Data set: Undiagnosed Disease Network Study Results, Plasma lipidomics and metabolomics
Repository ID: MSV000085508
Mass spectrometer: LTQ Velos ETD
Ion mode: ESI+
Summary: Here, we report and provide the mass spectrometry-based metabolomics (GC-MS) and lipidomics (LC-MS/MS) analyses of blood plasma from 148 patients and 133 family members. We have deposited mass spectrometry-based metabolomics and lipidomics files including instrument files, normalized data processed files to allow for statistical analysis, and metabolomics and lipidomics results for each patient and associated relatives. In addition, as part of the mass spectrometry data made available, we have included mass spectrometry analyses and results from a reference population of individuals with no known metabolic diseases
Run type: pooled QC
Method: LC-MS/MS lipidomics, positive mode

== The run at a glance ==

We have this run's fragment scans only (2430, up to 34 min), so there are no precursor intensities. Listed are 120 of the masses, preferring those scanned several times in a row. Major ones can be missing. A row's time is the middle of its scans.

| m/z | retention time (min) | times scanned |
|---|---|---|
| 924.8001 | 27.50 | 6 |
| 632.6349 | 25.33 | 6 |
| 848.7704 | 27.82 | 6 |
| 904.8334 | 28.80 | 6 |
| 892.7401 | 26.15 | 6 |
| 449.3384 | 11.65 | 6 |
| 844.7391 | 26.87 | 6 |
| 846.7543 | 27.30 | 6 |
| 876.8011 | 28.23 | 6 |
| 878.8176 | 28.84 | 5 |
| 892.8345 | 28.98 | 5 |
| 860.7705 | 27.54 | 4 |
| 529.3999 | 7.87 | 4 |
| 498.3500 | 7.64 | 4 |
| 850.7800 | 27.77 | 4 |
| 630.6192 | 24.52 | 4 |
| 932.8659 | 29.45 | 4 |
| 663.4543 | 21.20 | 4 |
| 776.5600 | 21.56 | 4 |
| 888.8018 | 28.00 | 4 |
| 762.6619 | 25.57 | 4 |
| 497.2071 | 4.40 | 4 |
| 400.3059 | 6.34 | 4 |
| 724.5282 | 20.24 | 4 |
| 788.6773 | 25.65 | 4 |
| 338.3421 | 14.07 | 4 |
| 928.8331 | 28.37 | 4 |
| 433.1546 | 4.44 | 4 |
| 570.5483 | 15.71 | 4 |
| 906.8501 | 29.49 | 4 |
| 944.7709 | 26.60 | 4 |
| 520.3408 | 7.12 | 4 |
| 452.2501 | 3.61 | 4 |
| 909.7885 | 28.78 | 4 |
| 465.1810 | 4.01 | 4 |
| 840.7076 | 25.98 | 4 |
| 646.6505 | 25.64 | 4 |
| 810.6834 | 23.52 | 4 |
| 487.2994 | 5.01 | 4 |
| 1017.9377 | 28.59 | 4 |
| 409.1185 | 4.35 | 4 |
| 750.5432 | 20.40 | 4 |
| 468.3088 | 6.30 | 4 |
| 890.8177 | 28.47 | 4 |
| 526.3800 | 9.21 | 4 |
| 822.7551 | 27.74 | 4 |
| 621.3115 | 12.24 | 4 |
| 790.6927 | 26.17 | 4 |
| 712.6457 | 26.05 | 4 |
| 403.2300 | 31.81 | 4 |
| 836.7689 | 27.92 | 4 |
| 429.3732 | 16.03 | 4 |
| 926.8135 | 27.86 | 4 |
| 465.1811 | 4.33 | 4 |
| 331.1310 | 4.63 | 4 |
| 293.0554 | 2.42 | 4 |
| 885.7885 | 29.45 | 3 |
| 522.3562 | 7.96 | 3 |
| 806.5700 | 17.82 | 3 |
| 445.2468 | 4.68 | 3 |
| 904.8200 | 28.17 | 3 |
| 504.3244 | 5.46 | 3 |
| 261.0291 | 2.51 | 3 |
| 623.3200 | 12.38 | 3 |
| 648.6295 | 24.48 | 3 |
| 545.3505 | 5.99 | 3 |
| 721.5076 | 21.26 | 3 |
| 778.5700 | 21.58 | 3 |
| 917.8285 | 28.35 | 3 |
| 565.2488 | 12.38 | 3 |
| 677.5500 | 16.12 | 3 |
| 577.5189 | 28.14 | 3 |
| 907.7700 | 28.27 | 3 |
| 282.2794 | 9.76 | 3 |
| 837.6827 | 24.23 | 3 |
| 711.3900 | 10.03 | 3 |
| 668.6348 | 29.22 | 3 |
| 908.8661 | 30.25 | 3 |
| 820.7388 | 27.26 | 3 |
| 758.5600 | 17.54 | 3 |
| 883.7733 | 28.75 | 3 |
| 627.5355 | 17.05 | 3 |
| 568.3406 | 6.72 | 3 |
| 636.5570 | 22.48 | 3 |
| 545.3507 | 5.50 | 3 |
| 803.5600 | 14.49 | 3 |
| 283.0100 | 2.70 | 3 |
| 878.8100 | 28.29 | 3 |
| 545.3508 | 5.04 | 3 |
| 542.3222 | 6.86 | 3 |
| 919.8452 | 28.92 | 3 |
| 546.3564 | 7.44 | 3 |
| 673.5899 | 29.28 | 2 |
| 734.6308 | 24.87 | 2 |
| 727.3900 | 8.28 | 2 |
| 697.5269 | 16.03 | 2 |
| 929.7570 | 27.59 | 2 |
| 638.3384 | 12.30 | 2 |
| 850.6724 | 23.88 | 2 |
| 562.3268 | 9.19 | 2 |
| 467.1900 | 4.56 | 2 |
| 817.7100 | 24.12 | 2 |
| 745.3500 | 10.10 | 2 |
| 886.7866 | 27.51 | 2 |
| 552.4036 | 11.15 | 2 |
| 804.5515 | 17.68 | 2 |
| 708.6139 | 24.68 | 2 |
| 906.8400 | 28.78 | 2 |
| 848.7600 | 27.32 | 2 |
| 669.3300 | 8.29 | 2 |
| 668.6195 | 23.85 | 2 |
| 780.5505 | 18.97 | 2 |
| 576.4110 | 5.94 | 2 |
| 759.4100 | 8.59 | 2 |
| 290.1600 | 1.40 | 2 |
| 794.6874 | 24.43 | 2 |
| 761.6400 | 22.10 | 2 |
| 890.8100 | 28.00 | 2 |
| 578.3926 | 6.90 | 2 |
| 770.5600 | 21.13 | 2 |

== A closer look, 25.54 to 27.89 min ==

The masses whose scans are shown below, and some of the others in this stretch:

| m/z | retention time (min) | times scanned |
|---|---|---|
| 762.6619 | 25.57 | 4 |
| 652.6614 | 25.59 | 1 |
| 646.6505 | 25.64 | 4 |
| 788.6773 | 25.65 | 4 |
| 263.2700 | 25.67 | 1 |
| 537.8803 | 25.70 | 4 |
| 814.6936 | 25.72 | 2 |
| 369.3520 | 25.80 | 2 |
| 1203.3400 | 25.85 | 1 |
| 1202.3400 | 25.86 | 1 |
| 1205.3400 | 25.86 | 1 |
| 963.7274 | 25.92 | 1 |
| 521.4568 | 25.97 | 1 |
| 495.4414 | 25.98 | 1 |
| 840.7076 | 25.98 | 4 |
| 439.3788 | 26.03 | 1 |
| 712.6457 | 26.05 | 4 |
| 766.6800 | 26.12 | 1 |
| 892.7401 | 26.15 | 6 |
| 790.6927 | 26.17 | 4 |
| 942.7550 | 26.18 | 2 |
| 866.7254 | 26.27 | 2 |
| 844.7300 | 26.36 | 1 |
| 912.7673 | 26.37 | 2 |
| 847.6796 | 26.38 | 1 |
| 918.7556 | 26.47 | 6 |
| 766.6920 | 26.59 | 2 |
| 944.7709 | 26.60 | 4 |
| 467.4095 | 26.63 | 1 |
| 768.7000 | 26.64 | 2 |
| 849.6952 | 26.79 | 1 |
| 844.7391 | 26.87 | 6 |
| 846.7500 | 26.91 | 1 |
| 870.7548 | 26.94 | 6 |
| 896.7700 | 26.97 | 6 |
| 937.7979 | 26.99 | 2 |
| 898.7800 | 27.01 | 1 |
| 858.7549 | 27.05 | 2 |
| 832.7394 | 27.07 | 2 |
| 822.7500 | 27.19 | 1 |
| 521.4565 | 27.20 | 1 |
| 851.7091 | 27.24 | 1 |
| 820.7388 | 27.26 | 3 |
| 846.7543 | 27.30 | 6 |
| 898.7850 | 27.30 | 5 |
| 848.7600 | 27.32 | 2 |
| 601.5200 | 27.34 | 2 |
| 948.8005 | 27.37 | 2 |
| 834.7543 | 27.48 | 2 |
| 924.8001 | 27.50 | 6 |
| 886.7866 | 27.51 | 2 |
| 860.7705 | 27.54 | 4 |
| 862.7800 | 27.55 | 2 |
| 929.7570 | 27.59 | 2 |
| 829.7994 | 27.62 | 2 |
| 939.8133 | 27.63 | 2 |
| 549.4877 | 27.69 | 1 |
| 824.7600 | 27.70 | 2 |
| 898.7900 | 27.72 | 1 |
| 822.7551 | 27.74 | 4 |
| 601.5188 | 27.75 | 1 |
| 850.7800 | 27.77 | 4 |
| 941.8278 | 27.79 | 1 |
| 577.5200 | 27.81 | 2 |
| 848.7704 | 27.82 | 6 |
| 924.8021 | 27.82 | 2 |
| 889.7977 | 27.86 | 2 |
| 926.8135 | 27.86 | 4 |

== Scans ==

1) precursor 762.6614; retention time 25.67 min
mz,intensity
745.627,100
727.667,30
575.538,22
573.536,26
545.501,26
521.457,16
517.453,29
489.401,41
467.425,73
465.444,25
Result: Best ion formula, uncertain: C47H88NO6+. This scan alone may not settle the call.

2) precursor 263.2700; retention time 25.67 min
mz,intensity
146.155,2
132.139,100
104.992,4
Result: Best ion formula, uncertain: C14H35N2O2+. Confidence 0.74.
Assigned peaks: 132.139 C7H18NO+

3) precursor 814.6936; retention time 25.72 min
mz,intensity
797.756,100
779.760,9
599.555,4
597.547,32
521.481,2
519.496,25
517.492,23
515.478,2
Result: Best ion formula, uncertain: C51H92NO6+. This scan alone may not settle the call. Some main peaks are unassigned, so the spectrum may be mixed.

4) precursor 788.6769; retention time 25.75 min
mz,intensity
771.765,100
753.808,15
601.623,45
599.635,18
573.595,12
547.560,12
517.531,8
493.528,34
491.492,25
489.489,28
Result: Ion formula C49H90NO6+; adduct and structure open. This scan alone may not settle the call.

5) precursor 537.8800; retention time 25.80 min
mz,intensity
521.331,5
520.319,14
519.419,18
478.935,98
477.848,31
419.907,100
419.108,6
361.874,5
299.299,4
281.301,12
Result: Reads as inorganic or metal-containing ion. This scan alone may not settle the call. Confidence 0.78.

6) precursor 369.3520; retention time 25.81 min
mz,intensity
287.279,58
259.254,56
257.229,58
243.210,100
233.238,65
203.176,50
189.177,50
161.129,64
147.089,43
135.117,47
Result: Best ion formula, uncertain: C27H45+. Some main peaks are unassigned, so the spectrum may be mixed.

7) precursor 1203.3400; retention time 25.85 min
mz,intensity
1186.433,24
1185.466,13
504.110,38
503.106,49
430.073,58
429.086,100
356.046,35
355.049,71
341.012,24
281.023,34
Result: Reads as siloxane background ion. This scan alone may not settle the call. Confidence 0.93.

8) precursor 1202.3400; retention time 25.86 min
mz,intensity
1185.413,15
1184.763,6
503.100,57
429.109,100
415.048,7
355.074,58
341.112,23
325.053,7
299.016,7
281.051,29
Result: Reads as siloxane background ion. This scan alone may not settle the call. Confidence 0.93.

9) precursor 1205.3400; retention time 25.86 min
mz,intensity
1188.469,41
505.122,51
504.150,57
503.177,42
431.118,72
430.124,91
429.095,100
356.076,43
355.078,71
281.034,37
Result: Reads as siloxane background ion. This scan alone may not settle the call. Confidence 0.93.

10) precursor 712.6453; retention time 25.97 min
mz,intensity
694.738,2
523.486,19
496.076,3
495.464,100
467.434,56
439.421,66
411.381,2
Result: Best ion formula, uncertain: C43H86NO6+. Confidence 0.85.

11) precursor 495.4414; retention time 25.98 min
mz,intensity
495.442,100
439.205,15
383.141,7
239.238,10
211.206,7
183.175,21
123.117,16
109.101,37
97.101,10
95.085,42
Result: Best ion formula, uncertain: C31H59O4+.
Assigned peaks: 495.442 C31H59O4+ precursor | 239.238 C16H31O+ | 211.206 C14H27O+ | 183.175 C12H23O+ | 123.117 C9H15+ | 109.101 C8H13+ | 97.101 C7H13+ | 95.085 C7H11+

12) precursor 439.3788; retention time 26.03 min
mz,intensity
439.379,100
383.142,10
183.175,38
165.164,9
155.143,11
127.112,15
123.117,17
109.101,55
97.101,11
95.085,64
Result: Best ion formula, uncertain: C27H51O4+. Confidence 0.80.
Assigned peaks: 439.379 C27H51O4+ precursor | 183.175 C12H23O+ | 165.164 C12H21+ | 155.143 C10H19O+ | 127.112 C8H15O+ | 123.117 C9H15+ | 109.101 C8H13+ | 97.101 C7H13+ | 95.085 C7H11+

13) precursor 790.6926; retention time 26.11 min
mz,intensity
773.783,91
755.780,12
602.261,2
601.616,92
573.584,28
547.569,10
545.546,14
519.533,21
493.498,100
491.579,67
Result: Best ion formula, uncertain: C49H92NO6+. Confidence 0.64.
Assigned peaks: 493.498 C33H65O2+

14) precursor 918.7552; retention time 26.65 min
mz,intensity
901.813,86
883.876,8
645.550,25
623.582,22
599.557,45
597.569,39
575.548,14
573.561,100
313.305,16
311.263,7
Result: Ion formula C59H100NO6+; adduct and structure open. Confidence 0.93. Class: Glycerolipids.
Assigned peaks: 645.550 C44H71NO2+• | 599.557 C44H71+ | 573.561 C39H73O2+

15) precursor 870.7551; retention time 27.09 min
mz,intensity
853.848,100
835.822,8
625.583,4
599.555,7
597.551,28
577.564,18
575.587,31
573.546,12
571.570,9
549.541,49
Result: Best ion formula, uncertain: C55H100NO6+.

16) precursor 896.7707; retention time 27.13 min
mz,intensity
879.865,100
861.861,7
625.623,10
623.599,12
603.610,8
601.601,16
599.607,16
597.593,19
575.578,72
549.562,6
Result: Best ion formula, uncertain: C57H102NO6+. This scan alone may not settle the call.

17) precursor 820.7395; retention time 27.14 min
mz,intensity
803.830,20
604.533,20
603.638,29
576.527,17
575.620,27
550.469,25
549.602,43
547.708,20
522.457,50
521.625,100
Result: Best ion formula, uncertain: C51H98NO6+.

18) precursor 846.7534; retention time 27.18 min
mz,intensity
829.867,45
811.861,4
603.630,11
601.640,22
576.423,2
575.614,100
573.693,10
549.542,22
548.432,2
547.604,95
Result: Ion formula C53H100NO6+; adduct and structure open. This scan alone may not settle the call. Confidence 0.98.
Assigned peaks: 575.614 C40H79O+

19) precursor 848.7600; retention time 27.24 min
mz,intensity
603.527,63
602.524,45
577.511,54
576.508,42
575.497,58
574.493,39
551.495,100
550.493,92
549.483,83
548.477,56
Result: Ion formula C53H100NO6+; adduct and structure open. What was isolated is the M+2 isotope of that ion.

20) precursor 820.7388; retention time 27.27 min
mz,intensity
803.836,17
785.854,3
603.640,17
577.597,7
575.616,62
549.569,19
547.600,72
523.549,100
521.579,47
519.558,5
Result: Best ion formula, uncertain: C51H98NO6+. This scan alone may not settle the call.

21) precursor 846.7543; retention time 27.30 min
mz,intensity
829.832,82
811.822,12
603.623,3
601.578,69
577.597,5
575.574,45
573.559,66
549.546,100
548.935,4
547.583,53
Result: Ion formula C53H100NO6+; adduct and structure open. This scan alone may not settle the call.

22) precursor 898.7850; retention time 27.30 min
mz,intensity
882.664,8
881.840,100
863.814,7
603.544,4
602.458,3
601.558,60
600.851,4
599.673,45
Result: Best ion formula, uncertain: C57H104NO6+.

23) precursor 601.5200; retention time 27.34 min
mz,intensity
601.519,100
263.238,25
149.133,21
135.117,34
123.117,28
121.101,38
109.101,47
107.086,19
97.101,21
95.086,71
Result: Best ion formula, uncertain: C39H69O4+. Confidence 0.85.
Assigned peaks: 601.519 C39H69O4+ precursor | 263.238 C18H31O+ | 149.133 C11H17+ | 135.117 C10H15+ | 123.117 C9H15+ | 121.101 C9H13+ | 109.101 C8H13+ | 107.086 C8H11+ | 97.101 C7H13+ | 95.086 C7H11+

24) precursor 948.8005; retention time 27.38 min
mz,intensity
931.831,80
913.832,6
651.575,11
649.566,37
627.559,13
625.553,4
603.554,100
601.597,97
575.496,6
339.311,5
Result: Best ion formula, uncertain: C61H106NO6+.

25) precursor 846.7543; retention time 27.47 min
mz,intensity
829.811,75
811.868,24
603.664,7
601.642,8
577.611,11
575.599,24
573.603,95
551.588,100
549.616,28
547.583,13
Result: Ion formula C53H100NO6+; adduct and structure open. This scan alone may not settle the call.

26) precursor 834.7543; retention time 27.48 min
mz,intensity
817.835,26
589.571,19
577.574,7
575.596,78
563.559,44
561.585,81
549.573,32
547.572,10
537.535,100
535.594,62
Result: Ion formula C52H100NO6+; adduct and structure open. This scan alone may not settle the call.

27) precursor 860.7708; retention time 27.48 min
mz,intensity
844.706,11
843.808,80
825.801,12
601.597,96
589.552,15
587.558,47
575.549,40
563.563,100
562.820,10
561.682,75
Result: Best ion formula, uncertain: C54H102NO6+.

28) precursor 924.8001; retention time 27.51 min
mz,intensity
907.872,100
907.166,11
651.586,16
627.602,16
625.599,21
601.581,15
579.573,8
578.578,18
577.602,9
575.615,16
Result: Ion formula C59H106NO6+; adduct and structure open. This scan alone may not settle the call. Some main peaks are unassigned, so the spectrum may be mixed.

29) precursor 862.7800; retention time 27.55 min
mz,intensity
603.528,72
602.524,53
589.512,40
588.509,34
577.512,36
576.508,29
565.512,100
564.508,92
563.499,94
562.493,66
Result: Best ion formula, uncertain: C54H102NO6+. What was isolated is the M+2 isotope of that ion.

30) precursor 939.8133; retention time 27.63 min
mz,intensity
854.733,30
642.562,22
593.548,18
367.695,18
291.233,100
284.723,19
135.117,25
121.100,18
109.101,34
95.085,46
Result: Best ion formula, uncertain: C59H107N2O6+. This ion alone may not settle the call. Confidence 0.80.
Assigned peaks: 854.733 C55H98O6+• | 291.233 C19H31O2+ | 135.117 C10H15+ | 109.101 C8H13+ | 95.085 C7H11+

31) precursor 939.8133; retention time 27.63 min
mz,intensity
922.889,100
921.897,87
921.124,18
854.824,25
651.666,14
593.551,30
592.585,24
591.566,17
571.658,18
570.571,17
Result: Best ion formula, uncertain: C59H107N2O6+. This ion alone may not settle the call.

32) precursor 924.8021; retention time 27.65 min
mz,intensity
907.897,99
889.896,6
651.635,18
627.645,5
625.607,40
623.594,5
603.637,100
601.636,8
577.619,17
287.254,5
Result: Best ion formula, uncertain: C59H106NO6+.

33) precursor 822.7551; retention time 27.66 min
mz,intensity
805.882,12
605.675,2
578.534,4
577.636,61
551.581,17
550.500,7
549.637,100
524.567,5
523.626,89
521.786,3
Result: Ion formula C51H100NO6+; adduct and structure open. This scan alone may not settle the call.

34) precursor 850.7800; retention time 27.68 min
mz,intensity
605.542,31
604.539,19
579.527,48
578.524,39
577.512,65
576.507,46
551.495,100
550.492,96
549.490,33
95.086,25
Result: Best ion formula, uncertain: C53H102NO6+. What was isolated is the M+2 isotope of that ion.

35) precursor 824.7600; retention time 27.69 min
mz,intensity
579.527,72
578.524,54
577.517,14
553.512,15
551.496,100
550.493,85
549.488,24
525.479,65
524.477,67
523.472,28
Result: Best ion formula, uncertain: C51H100NO6+. What was isolated is the M+2 isotope of that ion.

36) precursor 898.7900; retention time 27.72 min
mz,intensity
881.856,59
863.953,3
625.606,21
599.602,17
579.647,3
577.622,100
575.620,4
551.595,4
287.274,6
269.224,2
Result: Best ion formula, uncertain: C57H104NO6+. This scan alone may not settle the call.

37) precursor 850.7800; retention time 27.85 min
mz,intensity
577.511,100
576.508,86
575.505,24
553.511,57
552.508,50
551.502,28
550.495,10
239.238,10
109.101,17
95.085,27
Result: Best ion formula, uncertain: C53H102NO6+. What was isolated is the M+2 isotope of that ion.

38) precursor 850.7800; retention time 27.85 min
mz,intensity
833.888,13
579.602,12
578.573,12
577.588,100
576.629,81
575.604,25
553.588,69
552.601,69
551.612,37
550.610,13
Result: Best ion formula, uncertain: C53H102NO6+. What was isolated is the M+2 isotope of that ion.

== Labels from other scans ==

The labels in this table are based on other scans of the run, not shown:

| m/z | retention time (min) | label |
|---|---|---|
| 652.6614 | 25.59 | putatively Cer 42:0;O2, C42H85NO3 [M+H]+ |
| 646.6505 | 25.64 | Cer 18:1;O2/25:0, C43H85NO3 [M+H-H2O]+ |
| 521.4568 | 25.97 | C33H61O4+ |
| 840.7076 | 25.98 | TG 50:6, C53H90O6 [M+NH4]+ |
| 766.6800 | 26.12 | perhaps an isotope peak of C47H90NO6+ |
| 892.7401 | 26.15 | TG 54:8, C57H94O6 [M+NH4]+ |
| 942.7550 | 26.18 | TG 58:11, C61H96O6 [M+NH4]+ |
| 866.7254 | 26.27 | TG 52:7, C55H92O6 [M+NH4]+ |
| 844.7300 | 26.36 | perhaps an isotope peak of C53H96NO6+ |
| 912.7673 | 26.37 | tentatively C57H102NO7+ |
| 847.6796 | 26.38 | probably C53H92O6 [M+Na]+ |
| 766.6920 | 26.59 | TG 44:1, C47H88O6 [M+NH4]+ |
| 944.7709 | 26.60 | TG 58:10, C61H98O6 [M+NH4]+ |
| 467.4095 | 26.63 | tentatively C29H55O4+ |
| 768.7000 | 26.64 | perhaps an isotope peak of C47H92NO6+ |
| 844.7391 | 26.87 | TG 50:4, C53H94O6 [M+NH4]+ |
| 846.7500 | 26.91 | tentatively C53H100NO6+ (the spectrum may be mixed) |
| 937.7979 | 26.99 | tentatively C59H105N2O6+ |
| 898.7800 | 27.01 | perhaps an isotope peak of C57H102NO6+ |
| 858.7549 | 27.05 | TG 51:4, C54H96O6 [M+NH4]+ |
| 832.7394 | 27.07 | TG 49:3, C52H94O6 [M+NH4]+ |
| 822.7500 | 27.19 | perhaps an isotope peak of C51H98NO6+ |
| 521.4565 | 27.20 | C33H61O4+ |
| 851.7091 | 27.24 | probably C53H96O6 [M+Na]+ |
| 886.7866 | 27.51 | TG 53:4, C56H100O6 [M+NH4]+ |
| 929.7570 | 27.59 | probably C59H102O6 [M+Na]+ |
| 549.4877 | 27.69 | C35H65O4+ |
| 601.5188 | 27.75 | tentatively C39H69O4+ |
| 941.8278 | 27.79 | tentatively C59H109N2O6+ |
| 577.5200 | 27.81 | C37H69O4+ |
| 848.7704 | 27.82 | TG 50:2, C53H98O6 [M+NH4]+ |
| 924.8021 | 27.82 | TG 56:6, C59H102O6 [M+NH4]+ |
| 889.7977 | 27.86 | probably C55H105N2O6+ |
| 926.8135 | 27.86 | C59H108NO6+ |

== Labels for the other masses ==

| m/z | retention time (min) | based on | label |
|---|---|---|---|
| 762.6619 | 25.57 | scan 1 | tentatively C47H88NO6+ |
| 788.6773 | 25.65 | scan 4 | probably C49H90NO6+ |
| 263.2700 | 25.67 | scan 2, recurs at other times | tentatively C14H35N2O2+ (perhaps background, or a peak's tail) |
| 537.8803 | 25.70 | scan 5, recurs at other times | probably an inorganic or metal-containing ion (perhaps background, or a peak's tail) |
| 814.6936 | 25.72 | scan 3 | tentatively C51H92NO6+ (the spectrum may be mixed) |
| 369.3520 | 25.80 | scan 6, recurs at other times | tentatively C27H45+ (the spectrum may be mixed) (perhaps background, or a peak's tail) |
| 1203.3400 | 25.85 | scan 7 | probably a siloxane background ion |
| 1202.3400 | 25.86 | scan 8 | probably a siloxane background ion |
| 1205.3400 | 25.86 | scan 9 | probably a siloxane background ion |
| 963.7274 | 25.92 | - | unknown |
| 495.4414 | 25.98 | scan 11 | tentatively C31H59O4+ |
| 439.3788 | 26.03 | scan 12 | tentatively C27H51O4+ |
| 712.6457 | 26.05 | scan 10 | tentatively C43H86NO6+ |
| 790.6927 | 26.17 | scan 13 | tentatively C49H92NO6+ |
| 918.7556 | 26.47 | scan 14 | C59H100NO6+ |
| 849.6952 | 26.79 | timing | probably [M+Na]+ of the molecule that gives 844.7391 (TG 50:4) |
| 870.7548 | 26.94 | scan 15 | tentatively C55H100NO6+ |
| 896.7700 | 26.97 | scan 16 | tentatively C57H102NO6+ |
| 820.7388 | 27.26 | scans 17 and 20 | tentatively C51H98NO6+ |
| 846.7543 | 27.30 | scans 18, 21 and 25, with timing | probably [M+NH4]+ of the molecule that gives 851.7091 (C53H96O6) |
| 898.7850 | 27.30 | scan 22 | tentatively C57H104NO6+ |
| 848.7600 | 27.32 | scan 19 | perhaps an isotope peak of C53H100NO6+ |
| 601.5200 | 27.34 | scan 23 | tentatively C39H69O4+ |
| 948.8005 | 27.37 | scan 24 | tentatively C61H106NO6+ |
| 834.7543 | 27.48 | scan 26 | probably C52H100NO6+ |
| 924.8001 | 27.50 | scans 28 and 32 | probably C59H106NO6+ (the spectrum may be mixed) |
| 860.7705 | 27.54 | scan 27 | tentatively C54H102NO6+ |
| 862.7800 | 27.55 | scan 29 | perhaps an isotope peak of C54H102NO6+ |
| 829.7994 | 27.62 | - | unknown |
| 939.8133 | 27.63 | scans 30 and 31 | tentatively C59H107N2O6+ |
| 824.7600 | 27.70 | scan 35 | perhaps an isotope peak of C51H100NO6+ |
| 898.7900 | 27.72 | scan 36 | tentatively C57H104NO6+ |
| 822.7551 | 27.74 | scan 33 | probably C51H100NO6+ |
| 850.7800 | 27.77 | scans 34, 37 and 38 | perhaps an isotope peak of C53H102NO6+ |

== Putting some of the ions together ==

- At 26.87 min, 2 masses probably come from one molecule, TG 50:4 (C53H94O6): 844.7391 [M+NH4]+ and 849.6952 [M+Na]+.
- At 27.24 min, 2 masses probably come from one molecule, C53H96O6: 851.7091 [M+Na]+ and 846.7543 [M+NH4]+.